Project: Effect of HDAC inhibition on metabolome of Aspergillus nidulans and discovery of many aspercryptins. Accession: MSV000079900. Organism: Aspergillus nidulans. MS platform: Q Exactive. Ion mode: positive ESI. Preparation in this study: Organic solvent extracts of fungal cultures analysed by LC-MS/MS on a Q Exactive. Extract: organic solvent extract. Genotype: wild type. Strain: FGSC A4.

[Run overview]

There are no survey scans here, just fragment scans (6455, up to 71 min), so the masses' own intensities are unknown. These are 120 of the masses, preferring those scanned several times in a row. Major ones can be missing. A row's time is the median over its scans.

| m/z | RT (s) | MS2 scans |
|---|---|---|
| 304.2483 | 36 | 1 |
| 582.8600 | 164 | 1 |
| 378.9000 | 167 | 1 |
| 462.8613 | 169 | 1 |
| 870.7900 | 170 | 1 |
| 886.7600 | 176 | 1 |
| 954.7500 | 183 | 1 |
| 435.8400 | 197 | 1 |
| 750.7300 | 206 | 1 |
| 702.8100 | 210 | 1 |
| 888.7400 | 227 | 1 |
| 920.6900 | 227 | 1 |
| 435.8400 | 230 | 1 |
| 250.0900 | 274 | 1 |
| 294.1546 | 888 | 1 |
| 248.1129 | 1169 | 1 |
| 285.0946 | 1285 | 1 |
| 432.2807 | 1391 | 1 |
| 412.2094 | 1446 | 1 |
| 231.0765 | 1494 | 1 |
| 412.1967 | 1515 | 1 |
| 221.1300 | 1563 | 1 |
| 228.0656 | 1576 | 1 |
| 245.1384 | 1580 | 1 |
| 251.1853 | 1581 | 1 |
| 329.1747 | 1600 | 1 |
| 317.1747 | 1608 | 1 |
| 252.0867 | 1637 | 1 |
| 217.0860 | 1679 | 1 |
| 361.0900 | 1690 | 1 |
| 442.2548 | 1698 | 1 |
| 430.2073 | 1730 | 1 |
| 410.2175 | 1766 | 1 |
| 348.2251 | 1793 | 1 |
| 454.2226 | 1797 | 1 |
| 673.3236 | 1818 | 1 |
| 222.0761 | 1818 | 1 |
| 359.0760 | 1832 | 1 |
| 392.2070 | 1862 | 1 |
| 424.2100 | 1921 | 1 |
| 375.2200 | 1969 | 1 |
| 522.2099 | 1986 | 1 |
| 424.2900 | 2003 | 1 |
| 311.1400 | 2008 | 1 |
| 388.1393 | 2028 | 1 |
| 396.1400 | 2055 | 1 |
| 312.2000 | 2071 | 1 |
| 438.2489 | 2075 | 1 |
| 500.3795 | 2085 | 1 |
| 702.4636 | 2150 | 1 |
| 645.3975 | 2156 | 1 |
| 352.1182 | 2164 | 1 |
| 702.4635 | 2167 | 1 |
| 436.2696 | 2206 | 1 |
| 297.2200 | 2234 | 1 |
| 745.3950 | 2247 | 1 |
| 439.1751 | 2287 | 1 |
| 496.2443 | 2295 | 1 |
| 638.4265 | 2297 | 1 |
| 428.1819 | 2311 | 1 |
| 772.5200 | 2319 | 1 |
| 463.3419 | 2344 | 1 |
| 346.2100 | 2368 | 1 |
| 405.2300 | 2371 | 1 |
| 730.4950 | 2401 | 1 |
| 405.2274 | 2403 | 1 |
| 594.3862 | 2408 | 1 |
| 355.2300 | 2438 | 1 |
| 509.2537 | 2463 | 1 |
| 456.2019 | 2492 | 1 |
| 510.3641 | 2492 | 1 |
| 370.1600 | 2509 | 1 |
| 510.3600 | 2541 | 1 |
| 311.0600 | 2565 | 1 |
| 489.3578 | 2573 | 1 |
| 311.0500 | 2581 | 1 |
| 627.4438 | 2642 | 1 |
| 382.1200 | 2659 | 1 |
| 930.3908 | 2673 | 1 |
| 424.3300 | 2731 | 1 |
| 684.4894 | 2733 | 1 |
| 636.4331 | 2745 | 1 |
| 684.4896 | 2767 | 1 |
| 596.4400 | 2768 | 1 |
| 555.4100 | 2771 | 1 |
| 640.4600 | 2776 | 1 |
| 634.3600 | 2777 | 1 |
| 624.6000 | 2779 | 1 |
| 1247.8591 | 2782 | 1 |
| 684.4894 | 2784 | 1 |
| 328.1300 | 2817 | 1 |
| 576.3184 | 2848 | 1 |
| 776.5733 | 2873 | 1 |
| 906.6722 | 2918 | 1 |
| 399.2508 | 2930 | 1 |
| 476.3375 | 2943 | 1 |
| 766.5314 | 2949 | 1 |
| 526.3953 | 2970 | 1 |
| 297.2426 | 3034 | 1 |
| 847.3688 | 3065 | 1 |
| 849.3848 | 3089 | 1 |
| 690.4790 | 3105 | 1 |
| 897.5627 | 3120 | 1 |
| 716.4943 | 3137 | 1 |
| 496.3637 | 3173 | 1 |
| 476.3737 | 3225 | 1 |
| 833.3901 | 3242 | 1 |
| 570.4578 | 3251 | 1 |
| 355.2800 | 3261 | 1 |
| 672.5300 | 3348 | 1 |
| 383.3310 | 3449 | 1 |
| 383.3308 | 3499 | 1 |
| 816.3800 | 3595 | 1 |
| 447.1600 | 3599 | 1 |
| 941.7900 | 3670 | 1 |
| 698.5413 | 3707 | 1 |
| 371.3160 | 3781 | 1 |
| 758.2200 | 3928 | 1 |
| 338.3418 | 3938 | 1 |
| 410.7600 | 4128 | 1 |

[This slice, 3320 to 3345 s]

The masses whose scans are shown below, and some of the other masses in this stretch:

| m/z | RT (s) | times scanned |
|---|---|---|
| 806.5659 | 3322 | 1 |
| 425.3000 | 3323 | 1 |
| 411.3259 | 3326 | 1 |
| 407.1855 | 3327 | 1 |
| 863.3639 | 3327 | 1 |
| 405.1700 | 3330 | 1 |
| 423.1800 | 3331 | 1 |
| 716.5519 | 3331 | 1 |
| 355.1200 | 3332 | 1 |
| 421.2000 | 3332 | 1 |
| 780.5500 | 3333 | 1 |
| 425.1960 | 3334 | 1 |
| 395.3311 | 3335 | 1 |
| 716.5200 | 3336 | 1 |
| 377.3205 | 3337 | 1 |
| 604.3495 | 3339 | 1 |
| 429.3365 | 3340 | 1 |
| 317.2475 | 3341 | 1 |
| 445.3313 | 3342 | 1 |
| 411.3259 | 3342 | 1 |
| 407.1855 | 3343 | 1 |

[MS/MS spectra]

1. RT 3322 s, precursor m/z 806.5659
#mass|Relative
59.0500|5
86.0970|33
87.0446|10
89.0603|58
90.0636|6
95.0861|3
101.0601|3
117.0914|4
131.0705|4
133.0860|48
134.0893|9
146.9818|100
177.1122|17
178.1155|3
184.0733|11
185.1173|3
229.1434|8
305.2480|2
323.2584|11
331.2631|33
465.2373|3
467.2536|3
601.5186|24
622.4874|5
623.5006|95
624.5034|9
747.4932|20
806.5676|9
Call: Tentatively the lipid PC O-36:4;O (C44H82NO8P, [M+Na]+). (p = 0.58).
Fragment ions:
  806.5676 precursor
  747.4932 C41H73NaO8P+ (loss of C3H9N)
  323.2584 C20H35O3+
  229.1434 C12H21O4+
  146.9818 C2H5NaO4P+
  131.0705 C6H11O3+
  87.0446 C4H7O2+
  86.0970 C5H12N+
  59.0500 C3H7O+

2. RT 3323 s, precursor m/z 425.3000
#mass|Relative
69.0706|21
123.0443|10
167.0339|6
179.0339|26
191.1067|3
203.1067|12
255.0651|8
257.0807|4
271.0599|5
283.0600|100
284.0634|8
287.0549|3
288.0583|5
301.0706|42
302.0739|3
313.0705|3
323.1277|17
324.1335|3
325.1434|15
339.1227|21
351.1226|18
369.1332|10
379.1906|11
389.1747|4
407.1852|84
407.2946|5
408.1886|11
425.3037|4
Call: By mass alone: 123.0443 C7H7O2+, 69.0706 C5H9+.

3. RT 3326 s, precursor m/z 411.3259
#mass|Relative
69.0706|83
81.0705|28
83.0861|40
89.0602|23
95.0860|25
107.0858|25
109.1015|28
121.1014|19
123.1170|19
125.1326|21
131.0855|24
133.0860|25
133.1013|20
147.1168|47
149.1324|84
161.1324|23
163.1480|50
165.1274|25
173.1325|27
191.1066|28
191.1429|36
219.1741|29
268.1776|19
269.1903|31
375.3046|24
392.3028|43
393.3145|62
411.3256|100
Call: Composition C28H43O2+; not identified further. (p = 1.00).
Fragment ions:
  411.3256 precursor
  393.3145 C28H41O+ (loss of H2O)
  375.3046 C28H39+ (loss of 2 H2O)
  269.1903 C19H25O+
  219.1741 C15H23O+
  191.1429 C13H19O+
  191.1066 C12H15O2+
  173.1325 C13H17+
  165.1274 C11H17O+
  163.1480 C12H19+
  161.1324 C12H17+
  149.1324 C11H17+
  147.1168 C11H15+
  133.1013 C10H13+
  131.0855 C10H11+
  125.1326 C9H17+
  123.1170 C9H15+
  121.1014 C9H13+
  109.1015 C8H13+
  107.0858 C8H11+
  95.0860 C7H11+
  83.0861 C6H11+
  81.0705 C6H9+
  69.0706 C5H9+

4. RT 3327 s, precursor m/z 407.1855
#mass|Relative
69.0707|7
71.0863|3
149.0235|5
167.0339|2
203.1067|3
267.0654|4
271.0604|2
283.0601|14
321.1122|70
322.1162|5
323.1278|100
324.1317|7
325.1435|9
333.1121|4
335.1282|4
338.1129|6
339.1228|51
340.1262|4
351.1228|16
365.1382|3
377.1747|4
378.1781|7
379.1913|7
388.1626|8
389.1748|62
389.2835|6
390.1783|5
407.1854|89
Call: Composition C25H27O5+; not identified further. (p = 0.99).
Fragment ions:
  407.1854 precursor
  389.1748 C25H25O4+ (loss of H2O)
  379.1913 C24H27O4+ (loss of CO)
  351.1228 C21H19O5+ (loss of C4H8)
  339.1228 C20H19O5+ (loss of C5H8)
  325.1435 C20H21O4+ (loss of C5H6O)
  323.1278 C20H19O4+ (loss of C5H8O)
  321.1122 C20H17O4+ (loss of C5H10O)
  283.0601 C16H11O5+
  149.0235 C8H5O3+
  69.0707 C5H9+

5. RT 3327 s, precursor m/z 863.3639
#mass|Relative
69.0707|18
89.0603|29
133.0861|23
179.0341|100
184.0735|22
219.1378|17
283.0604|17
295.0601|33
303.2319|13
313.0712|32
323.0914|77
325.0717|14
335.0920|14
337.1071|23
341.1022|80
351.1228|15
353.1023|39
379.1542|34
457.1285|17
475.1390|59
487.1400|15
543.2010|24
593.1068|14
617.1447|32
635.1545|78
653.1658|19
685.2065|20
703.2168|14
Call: By mass alone: 89.0603 C4H9O2+, 69.0707 C5H9+.

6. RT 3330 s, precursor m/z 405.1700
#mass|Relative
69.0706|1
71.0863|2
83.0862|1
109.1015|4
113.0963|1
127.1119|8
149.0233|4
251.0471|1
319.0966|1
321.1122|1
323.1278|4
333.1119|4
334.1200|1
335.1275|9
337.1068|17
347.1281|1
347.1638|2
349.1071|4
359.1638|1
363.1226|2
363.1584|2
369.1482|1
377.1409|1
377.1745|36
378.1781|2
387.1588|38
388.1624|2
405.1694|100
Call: Composition C25H25O5+; not identified further. (p = 1.00).
Fragment ions:
  405.1694 precursor
  387.1588 C25H23O4+ (loss of H2O)
  377.1745 C24H25O4+ (loss of CO)
  363.1584 C23H23O4+ (loss of C2H2O)
  363.1226 C22H19O5+ (loss of C3H6)
  349.1071 C21H17O5+ (loss of C4H8)
  347.1638 C23H23O3+ (loss of C2H2O2)
  337.1068 C20H17O5+ (loss of C5H8)
  335.1275 C21H19O4+ (loss of C4H6O)
  333.1119 C21H17O4+ (loss of C4H8O)
  323.1278 C20H19O4+ (loss of C5H6O)
  149.0233 C8H5O3+
  127.1119 C8H15O+
  109.1015 C8H13+
  71.0863 C5H11+

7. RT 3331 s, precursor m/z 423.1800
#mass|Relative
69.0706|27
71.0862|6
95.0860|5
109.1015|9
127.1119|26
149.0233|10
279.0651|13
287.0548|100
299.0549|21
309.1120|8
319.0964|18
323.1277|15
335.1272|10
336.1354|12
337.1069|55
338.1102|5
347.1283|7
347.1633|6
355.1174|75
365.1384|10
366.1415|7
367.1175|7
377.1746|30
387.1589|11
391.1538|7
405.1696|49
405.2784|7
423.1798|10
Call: Likely formula C25H26O6 ([M+H]+, ion C25H27O6+). (p = 0.92).
Fragment ions:
  423.1798 precursor
  405.1696 C25H25O5+ (loss of H2O)
  391.1538 C24H23O5+ (loss of CH4O)
  387.1589 C25H23O4+ (loss of 2 H2O)
  377.1746 C24H25O4+ (loss of CH2O2)
  367.1175 C21H19O6+ (loss of C4H8)
  365.1384 C22H21O5+ (loss of C3H6O)
  355.1174 C20H19O6+ (loss of C5H8)
  347.1283 C22H19O4+ (loss of C3H8O2)
  337.1069 C20H17O5+ (loss of C5H10O)
  336.1354 C21H20O4+•
  335.1272 C21H19O4+ (loss of C4H8O2)
  323.1277 C20H19O4+
  319.0964 C20H15O4+
  309.1120 C19H17O4+
  299.0549 C16H11O6+
  287.0548 C15H11O6+
  279.0651 C17H11O4+
  149.0233 C8H5O3+
  127.1119 C8H15O+
  109.1015 C8H13+
  95.0860 C7H11+
  71.0862 C5H11+
  69.0706 C5H9+

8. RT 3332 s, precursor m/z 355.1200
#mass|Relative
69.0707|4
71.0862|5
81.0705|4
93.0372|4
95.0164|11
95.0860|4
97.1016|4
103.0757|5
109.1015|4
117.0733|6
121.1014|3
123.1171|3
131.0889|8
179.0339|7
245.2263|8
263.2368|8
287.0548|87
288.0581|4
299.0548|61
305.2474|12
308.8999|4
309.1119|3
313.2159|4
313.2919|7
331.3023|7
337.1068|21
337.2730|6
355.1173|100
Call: By mass alone: 103.0757 C5H11O2+, 97.1016 C7H13+, 95.0860 C7H11+, 71.0862 C5H11+.

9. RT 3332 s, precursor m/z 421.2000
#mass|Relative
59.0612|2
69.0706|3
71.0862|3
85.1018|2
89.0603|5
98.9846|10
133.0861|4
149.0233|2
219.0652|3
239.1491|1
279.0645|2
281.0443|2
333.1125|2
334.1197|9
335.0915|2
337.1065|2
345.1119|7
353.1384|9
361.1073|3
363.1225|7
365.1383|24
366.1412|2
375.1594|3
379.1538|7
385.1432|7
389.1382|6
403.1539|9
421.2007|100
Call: Precursor loses C3H6 to 379.1538, C2H6O to 375.1594, C4H8 to 365.1383, C5H8 to 353.1384. By mass alone: 89.0603 C4H9O2+, 85.1018 C6H13+, 71.0862 C5H11+, 69.0706 C5H9+, 59.0612 C2H7N2+. Formula candidates: C24H30NaO5+ 0.15.

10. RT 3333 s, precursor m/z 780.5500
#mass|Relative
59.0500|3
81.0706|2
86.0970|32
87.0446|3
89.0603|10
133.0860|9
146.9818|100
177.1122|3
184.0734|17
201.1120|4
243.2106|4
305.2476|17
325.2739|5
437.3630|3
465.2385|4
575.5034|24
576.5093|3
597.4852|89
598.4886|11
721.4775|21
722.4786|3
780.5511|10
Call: Likely formula C42H80NO8P ([M+Na]+, ion C42H80NNaO8P+). (p = 0.96). Likely class: Glycerophospholipids.
Fragment ions:
  780.5511 precursor
  721.4775 C39H71NaO8P+ (loss of C3H9N)
  465.2385 C23H39NaO6P+
  305.2476 C20H33O2+
  243.2106 C18H27+
  201.1120 C10H17O4+
  146.9818 C2H5NaO4P+
  86.0970 C5H12N+

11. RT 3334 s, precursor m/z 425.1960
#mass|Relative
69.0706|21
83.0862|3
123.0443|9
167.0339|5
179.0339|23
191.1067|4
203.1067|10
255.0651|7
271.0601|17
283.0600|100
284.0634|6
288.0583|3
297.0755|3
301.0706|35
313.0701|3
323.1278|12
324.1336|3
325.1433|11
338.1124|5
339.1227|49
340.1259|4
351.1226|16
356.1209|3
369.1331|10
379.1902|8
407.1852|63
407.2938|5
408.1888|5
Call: Composition C25H29O6+; not identified further. (p = 1.00).
Fragment ions:
  407.1852 C25H27O5+ (loss of H2O)
  379.1902 C24H27O4+ (loss of CH2O2)
  369.1331 C21H21O6+ (loss of C4H8)
  351.1226 C21H19O5+ (loss of C4H10O)
  339.1227 C20H19O5+ (loss of C5H10O)
  325.1433 C20H21O4+
  323.1278 C20H19O4+
  301.0706 C16H13O6+
  283.0600 C16H11O5+
  271.0601 C15H11O5+
  255.0651 C15H11O4+
  203.1067 C13H15O2+
  179.0339 C9H7O4+
  167.0339 C8H7O4+
  123.0443 C7H7O2+
  69.0706 C5H9+

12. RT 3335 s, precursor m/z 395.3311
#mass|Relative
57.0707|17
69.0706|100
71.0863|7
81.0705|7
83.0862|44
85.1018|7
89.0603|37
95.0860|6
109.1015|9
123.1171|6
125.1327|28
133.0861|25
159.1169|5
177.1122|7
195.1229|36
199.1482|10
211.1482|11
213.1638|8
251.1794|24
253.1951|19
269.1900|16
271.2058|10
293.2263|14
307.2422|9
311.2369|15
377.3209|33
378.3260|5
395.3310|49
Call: Composition C28H43O+; not identified further. (p = 1.00). Likely class: Steroids and steroid derivatives.
Fragment ions:
  395.3310 precursor
  377.3209 C28H41+ (loss of H2O)
  311.2369 C22H31O+ (loss of C6H12)
  307.2422 C23H31+ (loss of C5H12O)
  293.2263 C22H29+
  271.2058 C19H27O+
  269.1900 C19H25O+
  253.1951 C19H25+
  251.1794 C19H23+
  213.1638 C16H21+
  211.1482 C16H19+
  199.1482 C15H19+
  159.1169 C12H15+
  125.1327 C9H17+
  123.1171 C9H15+
  109.1015 C8H13+
  95.0860 C7H11+
  85.1018 C6H13+
  83.0862 C6H11+
  81.0705 C6H9+
  71.0863 C5H11+
  69.0706 C5H9+
  57.0707 C4H9+

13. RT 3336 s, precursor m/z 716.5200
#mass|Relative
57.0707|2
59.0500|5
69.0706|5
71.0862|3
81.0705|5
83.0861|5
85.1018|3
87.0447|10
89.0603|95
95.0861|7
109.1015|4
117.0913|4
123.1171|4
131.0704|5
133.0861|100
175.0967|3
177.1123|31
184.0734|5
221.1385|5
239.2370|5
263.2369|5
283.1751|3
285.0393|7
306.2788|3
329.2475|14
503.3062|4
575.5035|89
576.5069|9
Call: [M+H]+ of PE 34:2, C39H74NO8P (rule-based lipid annotation). Only the total of carbons and double bonds is known.
Fragment ions:
  575.5035 C37H67O4+
  329.2475 C22H33O2+
  263.2369 C18H31O+
  239.2370 C16H31O+
  131.0704 C6H11O3+
  123.1171 C9H15+
  109.1015 C8H13+
  95.0861 C7H11+
  87.0447 C4H7O2+
  83.0861 C6H11+
  81.0705 C6H9+
  69.0706 C5H9+
  59.0500 C3H7O+

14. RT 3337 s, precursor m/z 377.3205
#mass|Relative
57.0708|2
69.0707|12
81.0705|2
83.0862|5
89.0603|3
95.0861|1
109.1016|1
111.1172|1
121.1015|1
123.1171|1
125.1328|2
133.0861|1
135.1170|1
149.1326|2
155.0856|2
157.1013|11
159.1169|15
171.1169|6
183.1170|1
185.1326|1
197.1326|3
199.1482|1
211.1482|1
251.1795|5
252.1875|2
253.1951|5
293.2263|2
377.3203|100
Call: Composition C28H41+; not identified further. (p = 0.99).
Fragment ions:
  377.3203 precursor
  293.2263 C22H29+ (loss of C6H12)
  253.1951 C19H25+
  252.1875 C19H24+•
  251.1795 C19H23+
  211.1482 C16H19+
  199.1482 C15H19+
  197.1326 C15H17+
  185.1326 C14H17+
  183.1170 C14H15+
  171.1169 C13H15+
  159.1169 C12H15+
  157.1013 C12H13+
  155.0856 C12H11+
  149.1326 C11H17+
  135.1170 C10H15+
  125.1328 C9H17+
  123.1171 C9H15+
  121.1015 C9H13+
  111.1172 C8H15+
  109.1016 C8H13+
  95.0861 C7H11+
  83.0862 C6H11+
  81.0705 C6H9+
  69.0707 C5H9+
  57.0708 C4H9+
Possible structures for C28H44O2 [M+H-2H2O]+ (probability):
  CC1=C(C=CC2=CCCC3(C)C2CCC3C(C)C=CC(C)C(C)C)CC(O)CC1O, p=0.06
  CC(C)C(C)C=CC(C)C1CCC2C3=C(CCC21C)C1(C)CCC(O)CC1(O)C=C3 (in silico), p=0.05
  none of these, p=0.89

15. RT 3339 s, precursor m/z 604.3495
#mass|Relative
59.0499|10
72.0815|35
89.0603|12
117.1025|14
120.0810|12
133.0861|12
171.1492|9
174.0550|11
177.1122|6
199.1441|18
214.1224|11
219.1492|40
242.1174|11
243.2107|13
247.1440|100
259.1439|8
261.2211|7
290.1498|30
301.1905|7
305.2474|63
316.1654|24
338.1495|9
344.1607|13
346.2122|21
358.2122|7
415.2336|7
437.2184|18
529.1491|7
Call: Tentatively Nidulanin A, C=CC(C)(C)Nc1ccccc1C(=O)CC1NC(=O)C(C(C)C)NC(=O)C(C(C)C)NC(=O)C(Cc2ccccc2)NC1=O or a related isomer (C34H45N5O5, [M+H]+). (p = 0.51). Likely class: Carboxylic acids and derivatives.
Fragment ions:
  437.2184 C24H29N4O4+
  415.2336 C22H31N4O4+
  358.2122 C20H28N3O3+
  346.2122 C19H28N3O3+
  344.1607 C18H22N3O4+
  338.1495 C19H20N3O3+
  316.1654 C17H22N3O3+
  305.2474 C20H33O2+
  290.1498 C15H20N3O3+
  261.2211 C18H29O+
  259.1439 C15H19N2O2+
  247.1440 C14H19N2O2+
  243.2107 C18H27+
  242.1174 C15H16NO2+
  219.1492 C13H19N2O+
  214.1224 C14H16NO+
  199.1441 C10H19N2O2+
  174.0550 C10H8NO2+
  171.1492 C9H19N2O+
  120.0810 C8H10N+
  117.1025 C5H13N2O+
  72.0815 C4H10N+
  59.0499 C3H7O+
Possible structures for C34H45N5O5 [M+H]+ (probability):
  Nidulanin A, C=CC(C)(C)Nc1ccccc1C(=O)CC1NC(=O)C(C(C)C)NC(=O)C(C(C)C)NC(=O)C(Cc2ccccc2)NC1=O, p=0.39
  C=CC(C)(C)Nc1ccccc1C(=O)CC1NC(=O)C(Cc2ccccc2)NC(=O)C(C(C)C)NC(=O)C(C(C)C)NC1=O, p=0.16
  none of these, p=0.45

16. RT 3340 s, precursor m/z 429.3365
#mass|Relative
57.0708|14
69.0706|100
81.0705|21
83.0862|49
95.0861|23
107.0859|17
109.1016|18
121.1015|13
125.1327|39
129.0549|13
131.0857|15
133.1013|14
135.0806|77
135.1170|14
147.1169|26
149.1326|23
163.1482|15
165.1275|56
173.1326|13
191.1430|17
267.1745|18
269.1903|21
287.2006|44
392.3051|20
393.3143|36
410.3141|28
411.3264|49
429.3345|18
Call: Composition C28H45O3+; not identified further. (p = 1.00).
Fragment ions:
  429.3345 precursor
  411.3264 C28H43O2+ (loss of H2O)
  393.3143 C28H41O+ (loss of 2 H2O)
  287.2006 C19H27O2+
  269.1903 C19H25O+
  191.1430 C13H19O+
  173.1326 C13H17+
  165.1275 C11H17O+
  163.1482 C12H19+
  149.1326 C11H17+
  147.1169 C11H15+
  135.1170 C10H15+
  135.0806 C9H11O+
  133.1013 C10H13+
  131.0857 C10H11+
  129.0549 C6H9O3+
  125.1327 C9H17+
  121.1015 C9H13+
  109.1016 C8H13+
  107.0859 C8H11+
  95.0861 C7H11+
  83.0862 C6H11+
  81.0705 C6H9+
  69.0706 C5H9+
  57.0708 C4H9+

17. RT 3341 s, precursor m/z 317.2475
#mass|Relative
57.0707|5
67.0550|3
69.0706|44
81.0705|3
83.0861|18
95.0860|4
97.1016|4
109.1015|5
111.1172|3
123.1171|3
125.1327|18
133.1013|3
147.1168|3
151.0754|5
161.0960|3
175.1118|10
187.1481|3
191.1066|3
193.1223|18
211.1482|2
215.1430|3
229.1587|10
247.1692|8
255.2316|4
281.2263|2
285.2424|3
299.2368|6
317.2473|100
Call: Likely formula C21H32O2 ([M+H]+, ion C21H33O2+). (p = 0.85).
Fragment ions:
  317.2473 precursor
  299.2368 C21H31O+ (loss of H2O)
  281.2263 C21H29+ (loss of 2 H2O)
  247.1692 C16H23O2+ (loss of C5H10)
  229.1587 C16H21O+ (loss of C5H12O)
  215.1430 C15H19O+
  193.1223 C12H17O2+
  191.1066 C12H15O2+
  187.1481 C14H19+
  175.1118 C12H15O+
  161.0960 C11H13O+
  151.0754 C9H11O2+
  147.1168 C11H15+
  133.1013 C10H13+
  125.1327 C9H17+
  123.1171 C9H15+
  111.1172 C8H15+
  109.1015 C8H13+
  97.1016 C7H13+
  95.0860 C7H11+
  83.0861 C6H11+
  81.0705 C6H9+
  69.0706 C5H9+
  67.0550 C5H7+
  57.0707 C4H9+
Possible structures for C21H32O2 [M+H]+ (probability):
  CC(C)C(C)C=CC(C)C1CCC2C3=CC(=O)OC3CCC21C (in silico), p=0.13
  none of these, p=0.87

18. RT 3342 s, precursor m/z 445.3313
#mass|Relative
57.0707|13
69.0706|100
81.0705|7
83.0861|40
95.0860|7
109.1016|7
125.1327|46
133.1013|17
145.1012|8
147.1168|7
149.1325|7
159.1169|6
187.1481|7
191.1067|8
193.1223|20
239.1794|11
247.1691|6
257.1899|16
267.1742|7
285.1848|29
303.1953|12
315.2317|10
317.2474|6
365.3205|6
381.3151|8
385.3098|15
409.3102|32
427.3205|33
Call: Composition C28H45O4+; not identified further. (p = 1.00).
Fragment ions:
  427.3205 C28H43O3+ (loss of H2O)
  409.3102 C28H41O2+ (loss of 2 H2O)
  385.3098 C26H41O2+ (loss of C2H4O2)
  381.3151 C27H41O+ (loss of CH2O2 + H2O)
  365.3205 C27H41+ (loss of CH4O4)
  317.2474 C21H33O2+
  315.2317 C21H31O2+
  303.1953 C19H27O3+
  285.1848 C19H25O2+
  257.1899 C18H25O+
  247.1691 C16H23O2+
  239.1794 C18H23+
  193.1223 C12H17O2+
  191.1067 C12H15O2+
  187.1481 C14H19+
  159.1169 C12H15+
  149.1325 C11H17+
  147.1168 C11H15+
  145.1012 C11H13+
  133.1013 C10H13+
  125.1327 C9H17+
  109.1016 C8H13+
  95.0860 C7H11+
  83.0861 C6H11+
  81.0705 C6H9+
  69.0706 C5H9+
  57.0707 C4H9+

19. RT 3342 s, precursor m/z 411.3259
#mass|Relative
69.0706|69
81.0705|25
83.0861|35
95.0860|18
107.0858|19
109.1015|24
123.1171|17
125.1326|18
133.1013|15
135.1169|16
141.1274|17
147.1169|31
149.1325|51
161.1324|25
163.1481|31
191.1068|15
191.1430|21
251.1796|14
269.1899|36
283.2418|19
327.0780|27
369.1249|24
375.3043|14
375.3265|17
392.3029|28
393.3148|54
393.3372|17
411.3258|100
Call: Composition C28H43O2+; not identified further. (p = 0.98).
Fragment ions:
  411.3258 precursor
  393.3148 C28H41O+ (loss of H2O)
  375.3043 C28H39+ (loss of 2 H2O)
  283.2418 C21H31+
  269.1899 C19H25O+
  251.1796 C19H23+
  191.1430 C13H19O+
  191.1068 C12H15O2+
  163.1481 C12H19+
  161.1324 C12H17+
  149.1325 C11H17+
  147.1169 C11H15+
  141.1274 C9H17O+
  135.1169 C10H15+
  133.1013 C10H13+
  125.1326 C9H17+
  123.1171 C9H15+
  109.1015 C8H13+
  107.0858 C8H11+
  95.0860 C7H11+
  83.0861 C6H11+
  81.0705 C6H9+
  69.0706 C5H9+

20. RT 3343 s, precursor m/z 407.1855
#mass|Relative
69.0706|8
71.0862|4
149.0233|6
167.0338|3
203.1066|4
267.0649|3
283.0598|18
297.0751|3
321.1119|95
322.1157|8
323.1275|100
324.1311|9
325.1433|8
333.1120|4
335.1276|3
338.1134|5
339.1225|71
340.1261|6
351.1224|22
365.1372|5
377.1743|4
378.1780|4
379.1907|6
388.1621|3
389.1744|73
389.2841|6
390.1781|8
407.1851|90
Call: Tentatively Shamixanthone, C=C(C)C1COc2c(C)cc3oc4c(CC=C(C)C)ccc(O)c4c(=O)c3c2C1O or a related isomer (C25H26O5, [M+H]+). (p = 0.51).
Fragment ions:
  407.1851 precursor
  389.1744 C25H25O4+ (loss of H2O)
  379.1907 C24H27O4+ (loss of CO)
  351.1224 C21H19O5+ (loss of C4H8)
  339.1225 C20H19O5+ (loss of C5H8)
  333.1120 C21H17O4+ (loss of C4H10O)
  325.1433 C20H21O4+ (loss of C5H6O)
  323.1275 C20H19O4+ (loss of C5H8O)
  321.1119 C20H17O4+ (loss of C5H10O)
  283.0598 C16H11O5+
  203.1066 C13H15O2+
  149.0233 C8H5O3+
  69.0706 C5H9+
Possible structures for C25H26O5 [M+H]+ (probability):
  Shamixanthone, C=C(C)C1COc2c(C)cc3oc4c(CC=C(C)C)ccc(O)c4c(=O)c3c2C1O, p=0.28
  none of these, p=0.72

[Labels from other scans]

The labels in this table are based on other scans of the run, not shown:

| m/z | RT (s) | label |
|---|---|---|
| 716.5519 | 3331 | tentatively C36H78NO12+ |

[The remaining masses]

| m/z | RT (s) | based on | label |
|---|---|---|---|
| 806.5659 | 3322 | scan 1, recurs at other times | tentatively PC O-36:4;O, C44H82NO8P [M+Na]+ (perhaps background, or a peak's tail) |
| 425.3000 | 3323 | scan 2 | unknown |
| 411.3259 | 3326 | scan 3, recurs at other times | C28H43O2+ (perhaps background, or a peak's tail) |
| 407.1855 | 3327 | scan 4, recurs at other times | C25H27O5+ (perhaps background, or a peak's tail) |
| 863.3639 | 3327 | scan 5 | unknown |
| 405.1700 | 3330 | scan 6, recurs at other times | C25H25O5+ (perhaps background, or a peak's tail) |
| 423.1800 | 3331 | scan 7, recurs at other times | probably C25H26O6 [M+H]+ (perhaps background, or a peak's tail) |
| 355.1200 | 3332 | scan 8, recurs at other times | unknown (perhaps background, or a peak's tail) |
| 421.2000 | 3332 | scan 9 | unknown |
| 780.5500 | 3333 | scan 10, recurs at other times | probably C42H80NO8P [M+Na]+ (perhaps background, or a peak's tail) |
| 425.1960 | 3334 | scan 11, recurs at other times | C25H29O6+ (perhaps background, or a peak's tail) |
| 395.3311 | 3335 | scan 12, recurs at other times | C28H43O+ (perhaps background, or a peak's tail) |
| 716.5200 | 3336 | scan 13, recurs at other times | PE 34:2, C39H74NO8P [M+H]+ (perhaps background, or a peak's tail) |
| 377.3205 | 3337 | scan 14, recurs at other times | C28H41+ (perhaps background, or a peak's tail) |
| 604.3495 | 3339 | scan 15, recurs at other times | tentatively Nidulanin A or an isomer, C34H45N5O5 [M+H]+ (perhaps background, or a peak's tail) |
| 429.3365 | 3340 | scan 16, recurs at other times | C28H45O3+ (perhaps background, or a peak's tail) |
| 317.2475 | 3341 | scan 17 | probably C21H32O2 [M+H]+ |
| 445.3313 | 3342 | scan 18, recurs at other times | C28H45O4+ (perhaps background, or a peak's tail) |
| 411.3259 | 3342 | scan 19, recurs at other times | C28H43O2+ (perhaps background, or a peak's tail) |
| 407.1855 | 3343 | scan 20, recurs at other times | tentatively Shamixanthone or an isomer, C25H26O5 [M+H]+ (perhaps background, or a peak's tail) |